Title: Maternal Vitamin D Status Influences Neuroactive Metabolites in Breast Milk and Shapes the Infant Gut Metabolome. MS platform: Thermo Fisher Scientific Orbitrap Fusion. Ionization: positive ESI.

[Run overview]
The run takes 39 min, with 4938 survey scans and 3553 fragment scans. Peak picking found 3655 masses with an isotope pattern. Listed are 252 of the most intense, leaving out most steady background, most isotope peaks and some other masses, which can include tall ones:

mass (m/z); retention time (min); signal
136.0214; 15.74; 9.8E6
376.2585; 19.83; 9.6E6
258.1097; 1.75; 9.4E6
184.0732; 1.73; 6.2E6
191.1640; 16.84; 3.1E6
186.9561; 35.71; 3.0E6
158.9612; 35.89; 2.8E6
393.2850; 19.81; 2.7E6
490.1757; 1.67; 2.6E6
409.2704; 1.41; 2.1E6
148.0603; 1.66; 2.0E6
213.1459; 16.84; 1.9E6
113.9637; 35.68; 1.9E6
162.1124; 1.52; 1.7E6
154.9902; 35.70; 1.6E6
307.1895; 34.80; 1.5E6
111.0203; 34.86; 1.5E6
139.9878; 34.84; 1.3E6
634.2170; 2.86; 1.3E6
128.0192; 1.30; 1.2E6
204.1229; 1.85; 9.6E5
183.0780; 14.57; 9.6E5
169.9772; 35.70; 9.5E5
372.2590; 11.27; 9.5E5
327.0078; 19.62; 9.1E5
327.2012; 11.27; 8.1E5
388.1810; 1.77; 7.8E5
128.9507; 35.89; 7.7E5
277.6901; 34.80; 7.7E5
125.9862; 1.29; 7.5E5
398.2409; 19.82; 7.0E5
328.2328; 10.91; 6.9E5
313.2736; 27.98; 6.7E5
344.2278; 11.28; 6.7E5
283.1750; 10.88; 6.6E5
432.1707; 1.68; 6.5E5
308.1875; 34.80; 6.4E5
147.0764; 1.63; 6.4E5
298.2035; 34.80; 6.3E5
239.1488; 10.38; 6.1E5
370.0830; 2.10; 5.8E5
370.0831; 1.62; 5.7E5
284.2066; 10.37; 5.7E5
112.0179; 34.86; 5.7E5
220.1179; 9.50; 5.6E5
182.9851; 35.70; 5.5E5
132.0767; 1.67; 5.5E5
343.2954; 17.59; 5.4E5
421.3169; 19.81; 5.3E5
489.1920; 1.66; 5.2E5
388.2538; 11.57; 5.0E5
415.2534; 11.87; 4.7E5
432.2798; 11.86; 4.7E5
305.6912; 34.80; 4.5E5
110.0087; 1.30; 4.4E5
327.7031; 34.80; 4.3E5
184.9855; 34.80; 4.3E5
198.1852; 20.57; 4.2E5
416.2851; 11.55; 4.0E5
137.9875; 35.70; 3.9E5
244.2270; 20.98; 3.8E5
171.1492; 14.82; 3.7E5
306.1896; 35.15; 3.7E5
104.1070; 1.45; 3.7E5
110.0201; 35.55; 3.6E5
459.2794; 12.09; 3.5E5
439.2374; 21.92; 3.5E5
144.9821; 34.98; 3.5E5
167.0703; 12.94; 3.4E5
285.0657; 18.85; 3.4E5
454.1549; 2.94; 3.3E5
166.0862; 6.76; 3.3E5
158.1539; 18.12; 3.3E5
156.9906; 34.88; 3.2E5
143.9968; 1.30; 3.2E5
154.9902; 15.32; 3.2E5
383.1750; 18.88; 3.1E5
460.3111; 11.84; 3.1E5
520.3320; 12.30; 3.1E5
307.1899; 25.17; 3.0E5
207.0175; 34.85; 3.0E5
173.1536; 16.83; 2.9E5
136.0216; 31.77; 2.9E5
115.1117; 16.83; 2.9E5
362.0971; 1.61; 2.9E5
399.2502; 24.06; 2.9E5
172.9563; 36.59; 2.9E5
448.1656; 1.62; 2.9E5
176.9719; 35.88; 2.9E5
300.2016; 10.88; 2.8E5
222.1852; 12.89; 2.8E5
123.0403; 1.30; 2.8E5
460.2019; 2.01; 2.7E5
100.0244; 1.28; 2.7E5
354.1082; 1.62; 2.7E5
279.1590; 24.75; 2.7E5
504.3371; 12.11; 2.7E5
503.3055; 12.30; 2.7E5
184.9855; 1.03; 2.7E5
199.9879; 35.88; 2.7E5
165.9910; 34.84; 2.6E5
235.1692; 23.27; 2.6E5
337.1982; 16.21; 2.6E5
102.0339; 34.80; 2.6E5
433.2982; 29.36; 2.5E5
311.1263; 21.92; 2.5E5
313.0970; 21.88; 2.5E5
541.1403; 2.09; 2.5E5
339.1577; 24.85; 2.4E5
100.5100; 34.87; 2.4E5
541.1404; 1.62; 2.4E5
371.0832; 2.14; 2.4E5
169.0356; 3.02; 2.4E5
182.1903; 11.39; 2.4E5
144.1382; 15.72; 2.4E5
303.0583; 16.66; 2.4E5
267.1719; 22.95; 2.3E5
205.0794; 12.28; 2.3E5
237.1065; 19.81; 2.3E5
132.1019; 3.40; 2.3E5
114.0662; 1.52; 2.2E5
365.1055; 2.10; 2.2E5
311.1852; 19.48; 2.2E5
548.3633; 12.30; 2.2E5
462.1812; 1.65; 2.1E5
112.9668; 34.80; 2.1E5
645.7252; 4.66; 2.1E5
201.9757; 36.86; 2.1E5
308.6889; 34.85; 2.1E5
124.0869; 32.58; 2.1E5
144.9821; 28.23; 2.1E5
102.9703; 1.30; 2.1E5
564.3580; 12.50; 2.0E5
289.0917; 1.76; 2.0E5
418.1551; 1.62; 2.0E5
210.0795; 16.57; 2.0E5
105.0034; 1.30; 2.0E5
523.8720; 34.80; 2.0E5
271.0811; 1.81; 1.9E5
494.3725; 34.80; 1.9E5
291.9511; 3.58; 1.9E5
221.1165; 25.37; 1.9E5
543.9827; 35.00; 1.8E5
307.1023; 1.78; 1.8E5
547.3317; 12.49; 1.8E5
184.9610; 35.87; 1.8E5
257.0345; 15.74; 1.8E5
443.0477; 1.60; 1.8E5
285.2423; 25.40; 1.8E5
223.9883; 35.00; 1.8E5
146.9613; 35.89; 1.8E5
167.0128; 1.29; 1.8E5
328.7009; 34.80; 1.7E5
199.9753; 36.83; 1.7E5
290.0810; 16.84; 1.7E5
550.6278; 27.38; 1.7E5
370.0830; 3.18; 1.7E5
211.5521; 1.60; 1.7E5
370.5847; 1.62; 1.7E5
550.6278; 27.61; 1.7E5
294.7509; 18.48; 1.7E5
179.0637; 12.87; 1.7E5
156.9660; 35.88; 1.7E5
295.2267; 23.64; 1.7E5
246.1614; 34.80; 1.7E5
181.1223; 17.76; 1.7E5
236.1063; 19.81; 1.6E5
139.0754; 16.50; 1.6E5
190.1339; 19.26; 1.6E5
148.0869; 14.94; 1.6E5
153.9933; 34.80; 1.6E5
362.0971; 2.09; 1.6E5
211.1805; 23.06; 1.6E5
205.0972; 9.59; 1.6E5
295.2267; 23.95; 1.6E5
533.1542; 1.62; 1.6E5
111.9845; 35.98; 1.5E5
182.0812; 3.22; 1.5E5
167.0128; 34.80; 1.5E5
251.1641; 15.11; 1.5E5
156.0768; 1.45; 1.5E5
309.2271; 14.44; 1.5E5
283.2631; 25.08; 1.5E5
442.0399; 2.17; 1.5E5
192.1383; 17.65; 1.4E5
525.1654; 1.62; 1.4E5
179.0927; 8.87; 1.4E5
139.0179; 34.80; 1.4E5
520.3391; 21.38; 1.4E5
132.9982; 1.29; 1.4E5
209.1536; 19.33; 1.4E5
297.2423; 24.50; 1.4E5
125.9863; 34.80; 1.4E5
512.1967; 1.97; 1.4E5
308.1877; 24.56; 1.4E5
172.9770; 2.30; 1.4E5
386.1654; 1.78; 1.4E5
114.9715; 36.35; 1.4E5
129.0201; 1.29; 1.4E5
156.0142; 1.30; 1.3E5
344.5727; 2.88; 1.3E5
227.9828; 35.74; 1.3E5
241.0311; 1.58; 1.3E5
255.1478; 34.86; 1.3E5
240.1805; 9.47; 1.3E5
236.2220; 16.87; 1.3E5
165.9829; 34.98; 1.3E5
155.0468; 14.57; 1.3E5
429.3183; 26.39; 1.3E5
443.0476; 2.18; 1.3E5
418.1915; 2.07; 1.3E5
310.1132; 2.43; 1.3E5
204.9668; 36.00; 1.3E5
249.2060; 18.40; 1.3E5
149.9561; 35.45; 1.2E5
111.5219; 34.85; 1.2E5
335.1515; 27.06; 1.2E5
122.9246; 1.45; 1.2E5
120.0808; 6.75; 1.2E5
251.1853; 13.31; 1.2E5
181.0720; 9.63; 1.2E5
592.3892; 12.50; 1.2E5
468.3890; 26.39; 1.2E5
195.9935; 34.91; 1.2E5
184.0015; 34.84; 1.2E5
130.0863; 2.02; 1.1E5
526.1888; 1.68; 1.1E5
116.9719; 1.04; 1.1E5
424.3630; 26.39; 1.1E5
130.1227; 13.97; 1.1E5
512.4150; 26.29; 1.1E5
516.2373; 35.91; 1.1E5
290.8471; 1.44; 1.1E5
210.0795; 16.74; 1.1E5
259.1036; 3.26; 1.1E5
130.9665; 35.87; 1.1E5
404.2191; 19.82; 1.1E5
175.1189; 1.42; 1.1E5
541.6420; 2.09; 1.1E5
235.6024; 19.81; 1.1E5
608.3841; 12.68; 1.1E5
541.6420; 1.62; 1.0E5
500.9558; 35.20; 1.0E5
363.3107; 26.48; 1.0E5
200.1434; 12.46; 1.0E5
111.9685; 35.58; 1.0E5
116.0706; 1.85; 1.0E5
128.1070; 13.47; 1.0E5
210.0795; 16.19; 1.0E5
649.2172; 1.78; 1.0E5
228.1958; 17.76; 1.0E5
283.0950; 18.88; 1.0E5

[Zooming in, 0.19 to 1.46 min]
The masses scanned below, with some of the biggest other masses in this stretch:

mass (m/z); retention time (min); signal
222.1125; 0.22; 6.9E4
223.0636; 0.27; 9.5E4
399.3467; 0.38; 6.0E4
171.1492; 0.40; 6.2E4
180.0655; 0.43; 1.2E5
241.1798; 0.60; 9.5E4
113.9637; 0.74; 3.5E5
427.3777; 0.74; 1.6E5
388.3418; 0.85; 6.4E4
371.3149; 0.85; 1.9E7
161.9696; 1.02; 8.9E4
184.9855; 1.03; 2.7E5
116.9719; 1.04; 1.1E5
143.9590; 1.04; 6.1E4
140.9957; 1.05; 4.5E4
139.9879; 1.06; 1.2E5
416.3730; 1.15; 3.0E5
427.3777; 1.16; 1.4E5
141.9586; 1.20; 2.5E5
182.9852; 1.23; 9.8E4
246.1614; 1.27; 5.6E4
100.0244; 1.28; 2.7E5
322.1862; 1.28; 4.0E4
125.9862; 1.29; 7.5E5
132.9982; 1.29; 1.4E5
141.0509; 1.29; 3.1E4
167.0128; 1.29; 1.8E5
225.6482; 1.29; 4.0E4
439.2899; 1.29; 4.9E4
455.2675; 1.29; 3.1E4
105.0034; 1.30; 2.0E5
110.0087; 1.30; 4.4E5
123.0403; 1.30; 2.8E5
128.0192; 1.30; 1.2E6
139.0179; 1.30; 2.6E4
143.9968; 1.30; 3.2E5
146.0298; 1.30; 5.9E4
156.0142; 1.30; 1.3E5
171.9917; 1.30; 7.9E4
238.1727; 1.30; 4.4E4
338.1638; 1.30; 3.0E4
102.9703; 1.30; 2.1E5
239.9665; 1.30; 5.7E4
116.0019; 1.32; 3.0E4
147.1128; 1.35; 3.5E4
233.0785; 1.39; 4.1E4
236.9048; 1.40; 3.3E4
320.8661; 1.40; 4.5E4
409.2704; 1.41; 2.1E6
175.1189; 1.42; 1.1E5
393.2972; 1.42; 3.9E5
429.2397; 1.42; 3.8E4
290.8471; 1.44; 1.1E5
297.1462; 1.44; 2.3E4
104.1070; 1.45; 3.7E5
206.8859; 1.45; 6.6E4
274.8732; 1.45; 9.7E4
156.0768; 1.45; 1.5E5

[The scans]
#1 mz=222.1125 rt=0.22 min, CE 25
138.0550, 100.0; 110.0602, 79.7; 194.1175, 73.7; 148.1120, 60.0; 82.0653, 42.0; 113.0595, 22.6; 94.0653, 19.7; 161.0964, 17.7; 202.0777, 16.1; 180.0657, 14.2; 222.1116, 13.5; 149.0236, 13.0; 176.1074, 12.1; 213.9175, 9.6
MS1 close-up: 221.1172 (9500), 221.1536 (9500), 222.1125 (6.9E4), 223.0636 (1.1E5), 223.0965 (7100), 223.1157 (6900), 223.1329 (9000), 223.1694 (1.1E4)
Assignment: Likely formula C12H15NO3 ([M+H]+, ion C12H16NO3+).
Chance of each structure for C12H15NO3 [M+H]+: CCC(C)C1C(=O)OCc2ccc(C=O)n21: 0.24; Cc1ccc(C=O)n1C1C(=O)OC(C)C1C (in silico): 0.03; none of these: 0.73
Fragment ions: m/z 222.1116 C12H16NO3+ (precursor); m/z 194.1175 C11H16NO2+ loss of CO; m/z 180.0657 C9H10NO3+ loss of C3H6; m/z 176.1074 C11H14NO+ loss of CH2O2; m/z 161.0964 C11H13O+ loss of CH3NO2; m/z 149.0236 C8H5O3+ loss of C4H11N; m/z 148.1120 C10H14N+ loss of C2H2O3; m/z 138.0550 C7H8NO2+ loss of C5H8O; m/z 113.0595 C6H9O2+ loss of C6H7NO; m/z 110.0602 C6H8NO+ loss of C6H8O2; m/z 94.0653 C6H8N+ loss of C6H8O3; m/z 82.0653 C5H8N+ loss of C7H8O3

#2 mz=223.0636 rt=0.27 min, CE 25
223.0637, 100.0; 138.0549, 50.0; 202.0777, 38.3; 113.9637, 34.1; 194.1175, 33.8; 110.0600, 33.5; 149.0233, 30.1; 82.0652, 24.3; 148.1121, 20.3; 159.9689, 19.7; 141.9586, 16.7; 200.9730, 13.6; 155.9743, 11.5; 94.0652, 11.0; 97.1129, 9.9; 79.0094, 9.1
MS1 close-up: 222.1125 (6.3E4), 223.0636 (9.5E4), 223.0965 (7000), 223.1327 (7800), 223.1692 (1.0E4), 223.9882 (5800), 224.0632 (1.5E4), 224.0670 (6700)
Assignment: Fragments with one fitting formula: 110.0600 C6H8NO+, 94.0652 C6H8N+, 82.0652 C5H8N+.

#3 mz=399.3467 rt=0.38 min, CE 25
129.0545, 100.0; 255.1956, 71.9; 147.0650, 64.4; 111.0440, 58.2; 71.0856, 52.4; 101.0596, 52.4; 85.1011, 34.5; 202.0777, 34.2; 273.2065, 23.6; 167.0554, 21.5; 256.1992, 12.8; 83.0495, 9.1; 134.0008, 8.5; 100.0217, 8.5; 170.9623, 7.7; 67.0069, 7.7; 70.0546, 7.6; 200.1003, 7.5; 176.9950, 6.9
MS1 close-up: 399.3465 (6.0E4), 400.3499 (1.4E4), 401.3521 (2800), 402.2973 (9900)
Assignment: Likely formula C24H46O4 ([M+H]+, ion C24H47O4+). Likely class: Fatty Acyls.
Chance of each structure for C24H46O4 [M+H]+: bis(7-methyloctyl) hexanedioate, CC(C)CCCCCCOC(=O)CCCCC(=O)OCCCCCCC(C)C: 0.21; bis(3,5,5-trimethylhexyl) hexanedioate, CC(CCOC(=O)CCCCC(=O)OCCC(C)CC(C)(C)C)CC(C)(C)C: 0.05; none of these: 0.74
Fragment ions: m/z 273.2065 C15H29O4+ loss of C9H18; m/z 255.1956 C15H27O3+ loss of C9H20O; m/z 147.0650 C6H11O4+; m/z 129.0545 C6H9O3+; m/z 111.0440 C6H7O2+; m/z 101.0596 C5H9O2+; m/z 85.1011 C6H13+; m/z 83.0495 C5H7O+; m/z 71.0856 C5H11+

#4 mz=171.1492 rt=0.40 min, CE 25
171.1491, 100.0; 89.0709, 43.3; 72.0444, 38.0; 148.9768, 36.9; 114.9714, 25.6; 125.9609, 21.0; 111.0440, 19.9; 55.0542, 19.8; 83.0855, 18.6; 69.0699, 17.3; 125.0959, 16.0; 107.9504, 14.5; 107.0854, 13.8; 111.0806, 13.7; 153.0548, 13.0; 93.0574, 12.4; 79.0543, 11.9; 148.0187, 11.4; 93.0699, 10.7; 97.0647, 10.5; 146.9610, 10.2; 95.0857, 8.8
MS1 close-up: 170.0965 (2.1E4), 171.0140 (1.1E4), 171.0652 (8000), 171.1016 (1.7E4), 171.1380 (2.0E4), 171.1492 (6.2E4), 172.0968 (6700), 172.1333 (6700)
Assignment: Tentative composition C9H19N2O+. The spectrum may be mixed.
Fragment ions: m/z 171.1491 C9H19N2O+ (precursor); m/z 125.0959 C8H13O+ loss of CH6N2; m/z 111.0806 C7H11O+ loss of C2H8N2; m/z 107.0854 C8H11+; m/z 97.0647 C6H9O+ loss of C3H10N2; m/z 95.0857 C7H11+ loss of C2H8N2O; m/z 93.0699 C7H9+; m/z 93.0574 C6H7N+•; m/z 89.0709 C3H9N2O+ loss of C6H10; m/z 83.0855 C6H11+ loss of C3H8N2O; m/z 79.0543 C6H7+; m/z 72.0444 C3H6NO+ loss of C6H13N; m/z 69.0699 C5H9+ loss of C4H10N2O; m/z 55.0542 C4H7+ loss of C5H12N2O

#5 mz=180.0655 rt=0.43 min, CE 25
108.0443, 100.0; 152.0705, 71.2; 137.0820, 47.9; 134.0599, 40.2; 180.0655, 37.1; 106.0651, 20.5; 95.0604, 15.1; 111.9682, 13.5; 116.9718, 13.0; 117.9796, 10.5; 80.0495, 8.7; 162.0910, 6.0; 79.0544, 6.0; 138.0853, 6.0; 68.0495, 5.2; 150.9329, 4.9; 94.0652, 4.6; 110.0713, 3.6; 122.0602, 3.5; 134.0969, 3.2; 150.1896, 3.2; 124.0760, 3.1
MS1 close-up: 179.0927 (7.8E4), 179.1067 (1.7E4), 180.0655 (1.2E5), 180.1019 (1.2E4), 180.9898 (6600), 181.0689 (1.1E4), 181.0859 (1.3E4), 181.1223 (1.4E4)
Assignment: Composition C9H10NO3+; not identified further.
Chance of each structure: 2-[2-formyl-5-(hydroxymethyl)pyrrol-1-yl]propanoic acid, CC(C(=O)O)n1c(C=O)ccc1CO as [M+H-H2O]+ (in silico): 0.13; CC1C(=O)OCc2ccc(C=O)n21 as [M+H]+: 0.11; none of these: 0.76
Fragment ions: m/z 180.0655 C9H10NO3+ (precursor); m/z 152.0705 C8H10NO2+ loss of CO; m/z 134.0599 C8H8NO+ loss of CH2O2; m/z 108.0443 C6H6NO+ loss of C3H4O2; m/z 106.0651 C7H8N+ loss of C2H2O3; m/z 94.0652 C6H8N+ loss of C3H2O3; m/z 80.0495 C5H6N+ loss of C4H4O3; m/z 79.0544 C6H7+ loss of C3H3NO3; m/z 68.0495 C4H6N+ loss of C5H4O3

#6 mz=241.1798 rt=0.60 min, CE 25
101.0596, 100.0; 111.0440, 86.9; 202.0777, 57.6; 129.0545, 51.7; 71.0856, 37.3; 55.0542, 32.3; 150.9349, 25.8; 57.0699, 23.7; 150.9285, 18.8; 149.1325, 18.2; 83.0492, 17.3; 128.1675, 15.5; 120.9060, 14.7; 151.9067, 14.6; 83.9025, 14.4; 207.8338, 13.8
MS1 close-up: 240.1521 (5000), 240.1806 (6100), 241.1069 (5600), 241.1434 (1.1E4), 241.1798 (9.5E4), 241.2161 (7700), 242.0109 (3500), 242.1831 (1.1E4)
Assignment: Composition C14H25O3+; not identified further.
Fragment ions: m/z 149.1325 C11H17+ loss of C3H8O3; m/z 129.0545 C6H9O3+ loss of C8H16; m/z 111.0440 C6H7O2+ loss of C8H18O; m/z 101.0596 C5H9O2+ loss of C9H16O; m/z 83.0492 C5H7O+ loss of C9H18O2; m/z 71.0856 C5H11+ loss of C9H14O3; m/z 57.0699 C4H9+ loss of C10H16O3; m/z 55.0542 C4H7+ loss of C10H18O3

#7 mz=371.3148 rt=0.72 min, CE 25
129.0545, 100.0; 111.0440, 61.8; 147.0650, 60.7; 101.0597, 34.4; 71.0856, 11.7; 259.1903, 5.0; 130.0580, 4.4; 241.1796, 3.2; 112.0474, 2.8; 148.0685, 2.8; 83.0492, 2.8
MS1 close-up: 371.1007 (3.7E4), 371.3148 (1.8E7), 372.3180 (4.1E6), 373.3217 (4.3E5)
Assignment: Di(2-ethylhexyl) adipate, C22H42O4, [M+H]+, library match (level 2). SMILES O(CC(CC)CCCC)C(=O)CCCCC(=O)OCC(CC)CCCC.
Fragment ions: m/z 259.1903 C14H27O4+ (piece *OC(=O)CCCCC(=O)OCC(CC)CCCC); m/z 241.1796 C14H25O3+ (piece *C(=O)CCCCC(=O)OCC(CC)CCCC); m/z 147.0650 C6H11O4+; m/z 129.0545 C6H9O3+; m/z 111.0440 C6H7O2+; m/z 101.0597 C5H9O2+; m/z 83.0492 C5H7O+; m/z 71.0856 C5H11+

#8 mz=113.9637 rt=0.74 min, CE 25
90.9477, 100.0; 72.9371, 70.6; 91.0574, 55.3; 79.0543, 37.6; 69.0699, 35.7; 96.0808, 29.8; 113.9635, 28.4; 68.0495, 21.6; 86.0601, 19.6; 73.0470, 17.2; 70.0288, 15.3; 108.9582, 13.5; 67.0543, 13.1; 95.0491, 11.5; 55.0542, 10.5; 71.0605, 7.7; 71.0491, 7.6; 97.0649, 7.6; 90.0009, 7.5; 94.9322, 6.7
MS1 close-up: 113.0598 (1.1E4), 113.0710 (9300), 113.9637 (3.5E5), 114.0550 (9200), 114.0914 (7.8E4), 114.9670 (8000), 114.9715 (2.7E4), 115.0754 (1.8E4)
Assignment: Unassigned.

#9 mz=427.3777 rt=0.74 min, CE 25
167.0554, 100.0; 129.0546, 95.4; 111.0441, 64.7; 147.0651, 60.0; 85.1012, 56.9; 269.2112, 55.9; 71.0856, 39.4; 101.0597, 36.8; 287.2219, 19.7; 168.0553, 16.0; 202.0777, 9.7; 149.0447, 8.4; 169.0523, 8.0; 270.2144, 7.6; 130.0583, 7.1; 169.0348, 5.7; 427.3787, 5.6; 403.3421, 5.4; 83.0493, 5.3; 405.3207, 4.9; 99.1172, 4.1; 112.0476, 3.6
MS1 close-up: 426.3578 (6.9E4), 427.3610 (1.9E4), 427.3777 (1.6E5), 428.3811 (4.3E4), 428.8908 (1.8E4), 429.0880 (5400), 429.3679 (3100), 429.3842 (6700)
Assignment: Likely formula C26H50O4 ([M+H]+, ion C26H51O4+).
Chance of each structure for C26H50O4 [M+H]+: bis(8-methylnonyl) hexanedioate, CC(C)CCCCCCCOC(=O)CCCCC(=O)OCCCCCCCC(C)C: 0.21; didecyl hexanedioate, CCCCCCCCCCOC(=O)CCCCC(=O)OCCCCCCCCCC: 0.05; CC(C)CCCC(C)CCOC(=O)CCCCC(=O)OCCC(C)CCCC(C)C (in silico): 0.04; bis(5-methyl-2-propan-2-ylhexyl) hexanedioate, CC(C)CCC(COC(=O)CCCCC(=O)OCC(CCC(C)C)C(C)C)C(C)C: 0.04; bis(2-ethyloctyl) hexanedioate, CCCCCCC(CC)COC(=O)CCCCC(=O)OCC(CC)CCCCCC: 0.04; none of these: 0.62
Fragment ions: m/z 427.3787 C26H51O4+ (precursor); m/z 287.2219 C16H31O4+ loss of C10H20; m/z 269.2112 C16H29O3+ loss of C10H22O; m/z 147.0651 C6H11O4+; m/z 129.0546 C6H9O3+; m/z 111.0441 C6H7O2+; m/z 101.0597 C5H9O2+; m/z 99.1172 C7H15+; m/z 85.1012 C6H13+; m/z 83.0493 C5H7O+; m/z 71.0856 C5H11+

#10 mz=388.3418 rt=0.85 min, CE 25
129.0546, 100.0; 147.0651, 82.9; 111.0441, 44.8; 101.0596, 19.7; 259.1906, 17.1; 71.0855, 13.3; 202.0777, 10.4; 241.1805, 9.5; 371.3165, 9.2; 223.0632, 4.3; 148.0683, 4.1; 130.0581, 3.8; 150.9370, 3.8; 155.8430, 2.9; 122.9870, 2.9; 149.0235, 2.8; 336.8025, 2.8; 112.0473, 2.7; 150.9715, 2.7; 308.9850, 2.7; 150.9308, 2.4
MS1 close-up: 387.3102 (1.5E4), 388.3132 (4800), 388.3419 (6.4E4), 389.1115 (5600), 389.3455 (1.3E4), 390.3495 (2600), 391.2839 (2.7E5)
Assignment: Di(2-ethylhexyl) adipate, CCCCC(CC)COC(=O)CCCCC(=O)OCC(CC)CCCC or a close isomer (C22H42O4, [M+NH4]+).
Chance of each structure for C22H42O4 [M+NH4]+: Di(2-ethylhexyl) adipate, CCCCC(CC)COC(=O)CCCCC(=O)OCC(CC)CCCC: 0.45; none of these: 0.55
Fragment ions: m/z 371.3165 C22H43O4+ loss of NH3; m/z 259.1906 C14H27O4+ loss of C8H19N; m/z 147.0651 C6H11O4+; m/z 129.0546 C6H9O3+; m/z 111.0441 C6H7O2+; m/z 101.0596 C5H9O2+; m/z 71.0855 C5H11+

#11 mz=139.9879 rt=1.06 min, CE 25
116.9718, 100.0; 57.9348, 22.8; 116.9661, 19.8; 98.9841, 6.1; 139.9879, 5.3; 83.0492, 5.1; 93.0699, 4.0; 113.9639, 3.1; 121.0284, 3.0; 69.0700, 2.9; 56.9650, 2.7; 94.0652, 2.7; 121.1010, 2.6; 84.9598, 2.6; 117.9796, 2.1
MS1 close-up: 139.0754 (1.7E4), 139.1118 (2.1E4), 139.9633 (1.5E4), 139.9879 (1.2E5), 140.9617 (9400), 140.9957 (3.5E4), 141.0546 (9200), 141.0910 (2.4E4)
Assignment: Reads as inorganic or metal-containing ion.

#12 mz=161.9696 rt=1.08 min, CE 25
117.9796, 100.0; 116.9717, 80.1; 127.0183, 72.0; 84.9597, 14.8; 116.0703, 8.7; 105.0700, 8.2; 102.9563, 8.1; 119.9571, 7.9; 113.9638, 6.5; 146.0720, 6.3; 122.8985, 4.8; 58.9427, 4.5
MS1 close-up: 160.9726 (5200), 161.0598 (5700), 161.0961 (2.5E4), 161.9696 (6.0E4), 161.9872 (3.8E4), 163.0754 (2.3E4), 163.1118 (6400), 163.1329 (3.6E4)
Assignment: Reads as inorganic or metal-containing ion.

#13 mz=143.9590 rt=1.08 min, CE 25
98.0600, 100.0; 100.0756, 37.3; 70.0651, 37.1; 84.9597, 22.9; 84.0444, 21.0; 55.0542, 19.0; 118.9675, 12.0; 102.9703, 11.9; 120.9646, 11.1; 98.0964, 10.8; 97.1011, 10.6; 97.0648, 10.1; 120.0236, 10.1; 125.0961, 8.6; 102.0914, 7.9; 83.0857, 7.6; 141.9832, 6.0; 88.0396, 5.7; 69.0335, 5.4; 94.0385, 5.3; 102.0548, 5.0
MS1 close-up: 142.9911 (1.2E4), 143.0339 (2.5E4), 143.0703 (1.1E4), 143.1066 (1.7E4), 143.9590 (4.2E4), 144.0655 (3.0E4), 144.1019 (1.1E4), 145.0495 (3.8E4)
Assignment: No confident match or formula. The spectrum may be mixed.

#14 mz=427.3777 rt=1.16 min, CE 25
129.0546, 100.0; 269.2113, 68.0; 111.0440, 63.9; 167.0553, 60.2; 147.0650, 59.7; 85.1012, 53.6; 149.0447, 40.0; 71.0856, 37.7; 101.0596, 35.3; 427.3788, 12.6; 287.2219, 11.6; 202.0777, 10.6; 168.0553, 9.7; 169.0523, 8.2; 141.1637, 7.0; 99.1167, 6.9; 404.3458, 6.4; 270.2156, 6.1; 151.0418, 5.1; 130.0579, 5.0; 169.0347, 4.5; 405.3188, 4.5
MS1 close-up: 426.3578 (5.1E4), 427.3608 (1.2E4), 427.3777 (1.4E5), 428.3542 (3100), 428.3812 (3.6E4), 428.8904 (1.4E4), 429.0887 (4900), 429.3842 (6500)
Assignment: Likely formula C26H50O4 ([M+H]+, ion C26H51O4+). Likely class: Fatty Acyls.
Chance of each structure for C26H50O4 [M+H]+: bis(8-methylnonyl) hexanedioate, CC(C)CCCCCCCOC(=O)CCCCC(=O)OCCCCCCCC(C)C: 0.21; didecyl hexanedioate, CCCCCCCCCCOC(=O)CCCCC(=O)OCCCCCCCCCC: 0.05; CC(C)CCCC(C)CCOC(=O)CCCCC(=O)OCCC(C)CCCC(C)C (in silico): 0.04; bis(5-methyl-2-propan-2-ylhexyl) hexanedioate, CC(C)CCC(COC(=O)CCCCC(=O)OCC(CCC(C)C)C(C)C)C(C)C: 0.04; bis(2-ethyloctyl) hexanedioate, CCCCCCC(CC)COC(=O)CCCCC(=O)OCC(CC)CCCCCC: 0.04; none of these: 0.62
Fragment ions: m/z 427.3788 C26H51O4+ (precursor); m/z 287.2219 C16H31O4+ loss of C10H20; m/z 269.2113 C16H29O3+ loss of C10H22O; m/z 147.0650 C6H11O4+; m/z 141.1637 C10H21+; m/z 129.0546 C6H9O3+; m/z 111.0440 C6H7O2+; m/z 101.0596 C5H9O2+; m/z 99.1167 C7H15+; m/z 85.1012 C6H13+; m/z 71.0856 C5H11+

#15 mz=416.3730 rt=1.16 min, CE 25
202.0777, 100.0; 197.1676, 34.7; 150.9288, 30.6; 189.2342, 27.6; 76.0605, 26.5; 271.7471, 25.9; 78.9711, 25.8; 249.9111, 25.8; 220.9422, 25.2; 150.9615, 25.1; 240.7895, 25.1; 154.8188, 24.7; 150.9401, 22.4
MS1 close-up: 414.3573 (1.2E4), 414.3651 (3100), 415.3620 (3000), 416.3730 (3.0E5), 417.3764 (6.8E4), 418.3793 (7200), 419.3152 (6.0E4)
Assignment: Tentative composition C24H50NO4+. Some main peaks are unassigned, so the spectrum may be mixed.

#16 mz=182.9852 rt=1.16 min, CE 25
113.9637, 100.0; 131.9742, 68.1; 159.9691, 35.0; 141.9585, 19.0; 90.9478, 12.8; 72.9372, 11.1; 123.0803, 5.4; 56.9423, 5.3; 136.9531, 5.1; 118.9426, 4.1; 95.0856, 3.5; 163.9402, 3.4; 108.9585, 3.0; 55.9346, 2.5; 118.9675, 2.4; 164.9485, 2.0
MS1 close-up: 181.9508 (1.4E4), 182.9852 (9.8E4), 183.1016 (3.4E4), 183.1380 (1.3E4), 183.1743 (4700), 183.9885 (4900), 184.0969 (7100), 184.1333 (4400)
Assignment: Reads as inorganic or metal-containing ion.

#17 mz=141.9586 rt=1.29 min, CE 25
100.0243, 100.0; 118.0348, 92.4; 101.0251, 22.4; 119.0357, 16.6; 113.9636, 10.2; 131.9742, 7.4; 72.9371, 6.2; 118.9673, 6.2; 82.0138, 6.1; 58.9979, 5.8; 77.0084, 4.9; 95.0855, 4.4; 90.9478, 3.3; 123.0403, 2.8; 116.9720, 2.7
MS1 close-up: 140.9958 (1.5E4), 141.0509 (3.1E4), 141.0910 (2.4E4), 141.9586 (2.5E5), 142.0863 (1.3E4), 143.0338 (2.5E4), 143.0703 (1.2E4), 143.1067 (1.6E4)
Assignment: Reads as inorganic or metal-containing ion. This scan alone may not settle the call.

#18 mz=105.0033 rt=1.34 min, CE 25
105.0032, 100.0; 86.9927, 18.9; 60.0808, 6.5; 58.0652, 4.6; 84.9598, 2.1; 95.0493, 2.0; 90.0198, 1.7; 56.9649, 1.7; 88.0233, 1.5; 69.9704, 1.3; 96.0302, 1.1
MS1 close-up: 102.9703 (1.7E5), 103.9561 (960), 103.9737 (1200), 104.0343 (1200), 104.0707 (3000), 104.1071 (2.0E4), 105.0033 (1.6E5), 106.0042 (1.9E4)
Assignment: Losses from the precursor: H2O to 86.9927.

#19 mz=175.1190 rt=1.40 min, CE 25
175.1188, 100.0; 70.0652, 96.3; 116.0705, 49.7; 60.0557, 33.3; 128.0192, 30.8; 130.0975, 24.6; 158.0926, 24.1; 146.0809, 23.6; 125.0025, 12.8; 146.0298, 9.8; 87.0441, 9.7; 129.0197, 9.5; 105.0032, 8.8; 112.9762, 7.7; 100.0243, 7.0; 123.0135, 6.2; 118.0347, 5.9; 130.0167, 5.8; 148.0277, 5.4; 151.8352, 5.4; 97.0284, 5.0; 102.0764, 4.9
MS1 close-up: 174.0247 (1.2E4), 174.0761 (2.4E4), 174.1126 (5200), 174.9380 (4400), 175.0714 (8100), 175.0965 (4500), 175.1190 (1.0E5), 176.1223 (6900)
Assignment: Tentatively Arginine, NC(N)=NCCCC(N)C(=O)O or a related isomer (C6H14N4O2, [M+H]+).
Chance of each structure for C6H14N4O2 [M+H]+: Arginine, NC(N)=NCCCC(N)C(=O)O: 0.39; none of these: 0.61
Fragment ions: m/z 175.1188 C6H15N4O2+ (precursor); m/z 158.0926 C6H12N3O2+ loss of NH3; m/z 130.0975 C5H12N3O+ loss of CH3NO; m/z 116.0705 C5H10NO2+ loss of CH5N3; m/z 87.0441 C4H7O2+ loss of C2H8N4; m/z 70.0652 C4H8N+ loss of C2H7N3O2

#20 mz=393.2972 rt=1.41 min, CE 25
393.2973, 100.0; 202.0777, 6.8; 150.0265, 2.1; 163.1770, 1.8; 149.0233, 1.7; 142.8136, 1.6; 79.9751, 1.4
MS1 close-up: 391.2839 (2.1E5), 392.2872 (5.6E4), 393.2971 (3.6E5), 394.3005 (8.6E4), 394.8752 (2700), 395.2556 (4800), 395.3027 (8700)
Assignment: Composition C22H42NaO4+; not identified further. This scan alone may not settle the call.

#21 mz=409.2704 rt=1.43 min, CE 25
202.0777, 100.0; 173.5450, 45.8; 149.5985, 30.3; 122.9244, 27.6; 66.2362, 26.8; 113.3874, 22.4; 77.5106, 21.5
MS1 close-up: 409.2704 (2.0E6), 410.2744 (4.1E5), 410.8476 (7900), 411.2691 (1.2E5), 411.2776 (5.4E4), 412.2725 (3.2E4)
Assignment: Tentative composition C22H42KO4+. Another ion of the same compound would help confirm this. Some main peaks are unassigned, so the spectrum may be mixed.

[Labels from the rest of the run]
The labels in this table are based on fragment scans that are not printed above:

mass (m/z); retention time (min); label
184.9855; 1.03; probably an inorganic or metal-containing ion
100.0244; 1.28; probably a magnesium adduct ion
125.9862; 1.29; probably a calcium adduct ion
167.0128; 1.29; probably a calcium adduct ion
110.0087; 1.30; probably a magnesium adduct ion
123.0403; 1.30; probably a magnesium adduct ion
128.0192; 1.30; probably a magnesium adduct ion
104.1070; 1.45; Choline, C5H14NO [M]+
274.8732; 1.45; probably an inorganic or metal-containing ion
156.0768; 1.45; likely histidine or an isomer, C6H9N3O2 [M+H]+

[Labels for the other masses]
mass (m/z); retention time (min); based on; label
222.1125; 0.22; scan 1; probably C12H15NO3 [M+H]+
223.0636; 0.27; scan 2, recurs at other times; not assigned (perhaps background, or a peak's tail)
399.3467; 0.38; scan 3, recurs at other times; probably C24H46O4 [M+H]+ (perhaps background, or a peak's tail)
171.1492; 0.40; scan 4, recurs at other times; tentatively C9H19N2O+ (the spectrum may be mixed) (perhaps background, or a peak's tail)
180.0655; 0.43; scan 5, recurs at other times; C9H10NO3+ (perhaps background, or a peak's tail)
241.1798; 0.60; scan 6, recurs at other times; C14H25O3+ (perhaps background, or a peak's tail)
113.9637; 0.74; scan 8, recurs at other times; not assigned (perhaps background, or a peak's tail)
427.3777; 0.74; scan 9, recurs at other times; probably C26H50O4 [M+H]+ (perhaps background, or a peak's tail)
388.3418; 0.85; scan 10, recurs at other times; Di(2-ethylhexyl) adipate or an isomer, C22H42O4 [M+NH4]+, usually a lab contaminant (perhaps background, or a peak's tail)
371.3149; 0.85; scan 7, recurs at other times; putatively Di(2-ethylhexyl) adipate, C22H42O4 [M+H]+, usually a lab contaminant (perhaps background, or a peak's tail)
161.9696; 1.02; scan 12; probably an inorganic or metal-containing ion
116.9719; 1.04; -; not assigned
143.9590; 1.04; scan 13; not assigned
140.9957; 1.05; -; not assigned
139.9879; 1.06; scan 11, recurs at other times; probably an inorganic or metal-containing ion (perhaps background, or a peak's tail)
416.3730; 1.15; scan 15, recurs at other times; tentatively C24H50NO4+ (the spectrum may be mixed) (perhaps background, or a peak's tail)
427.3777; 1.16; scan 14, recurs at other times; probably C26H50O4 [M+H]+ (perhaps background, or a peak's tail)
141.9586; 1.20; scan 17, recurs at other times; probably an inorganic or metal-containing ion (perhaps background, or a peak's tail)
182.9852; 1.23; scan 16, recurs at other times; probably an inorganic or metal-containing ion (perhaps background, or a peak's tail)
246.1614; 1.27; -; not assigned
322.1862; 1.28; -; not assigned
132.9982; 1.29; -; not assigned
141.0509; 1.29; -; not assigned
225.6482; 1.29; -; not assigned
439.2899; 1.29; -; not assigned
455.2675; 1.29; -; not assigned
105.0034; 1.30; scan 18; not assigned
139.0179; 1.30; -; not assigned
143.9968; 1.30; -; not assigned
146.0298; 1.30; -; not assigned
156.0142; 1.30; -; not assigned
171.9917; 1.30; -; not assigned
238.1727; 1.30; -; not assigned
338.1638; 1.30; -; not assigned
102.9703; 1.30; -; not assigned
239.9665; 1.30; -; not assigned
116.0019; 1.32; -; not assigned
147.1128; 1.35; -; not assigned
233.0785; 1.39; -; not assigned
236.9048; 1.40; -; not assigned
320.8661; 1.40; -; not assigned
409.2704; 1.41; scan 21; tentatively C22H42KO4+ (the spectrum may be mixed)
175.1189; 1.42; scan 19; tentatively Arginine or an isomer, C6H14N4O2 [M+H]+
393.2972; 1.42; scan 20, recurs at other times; probably C22H42NaO4+ (perhaps background, or a peak's tail)
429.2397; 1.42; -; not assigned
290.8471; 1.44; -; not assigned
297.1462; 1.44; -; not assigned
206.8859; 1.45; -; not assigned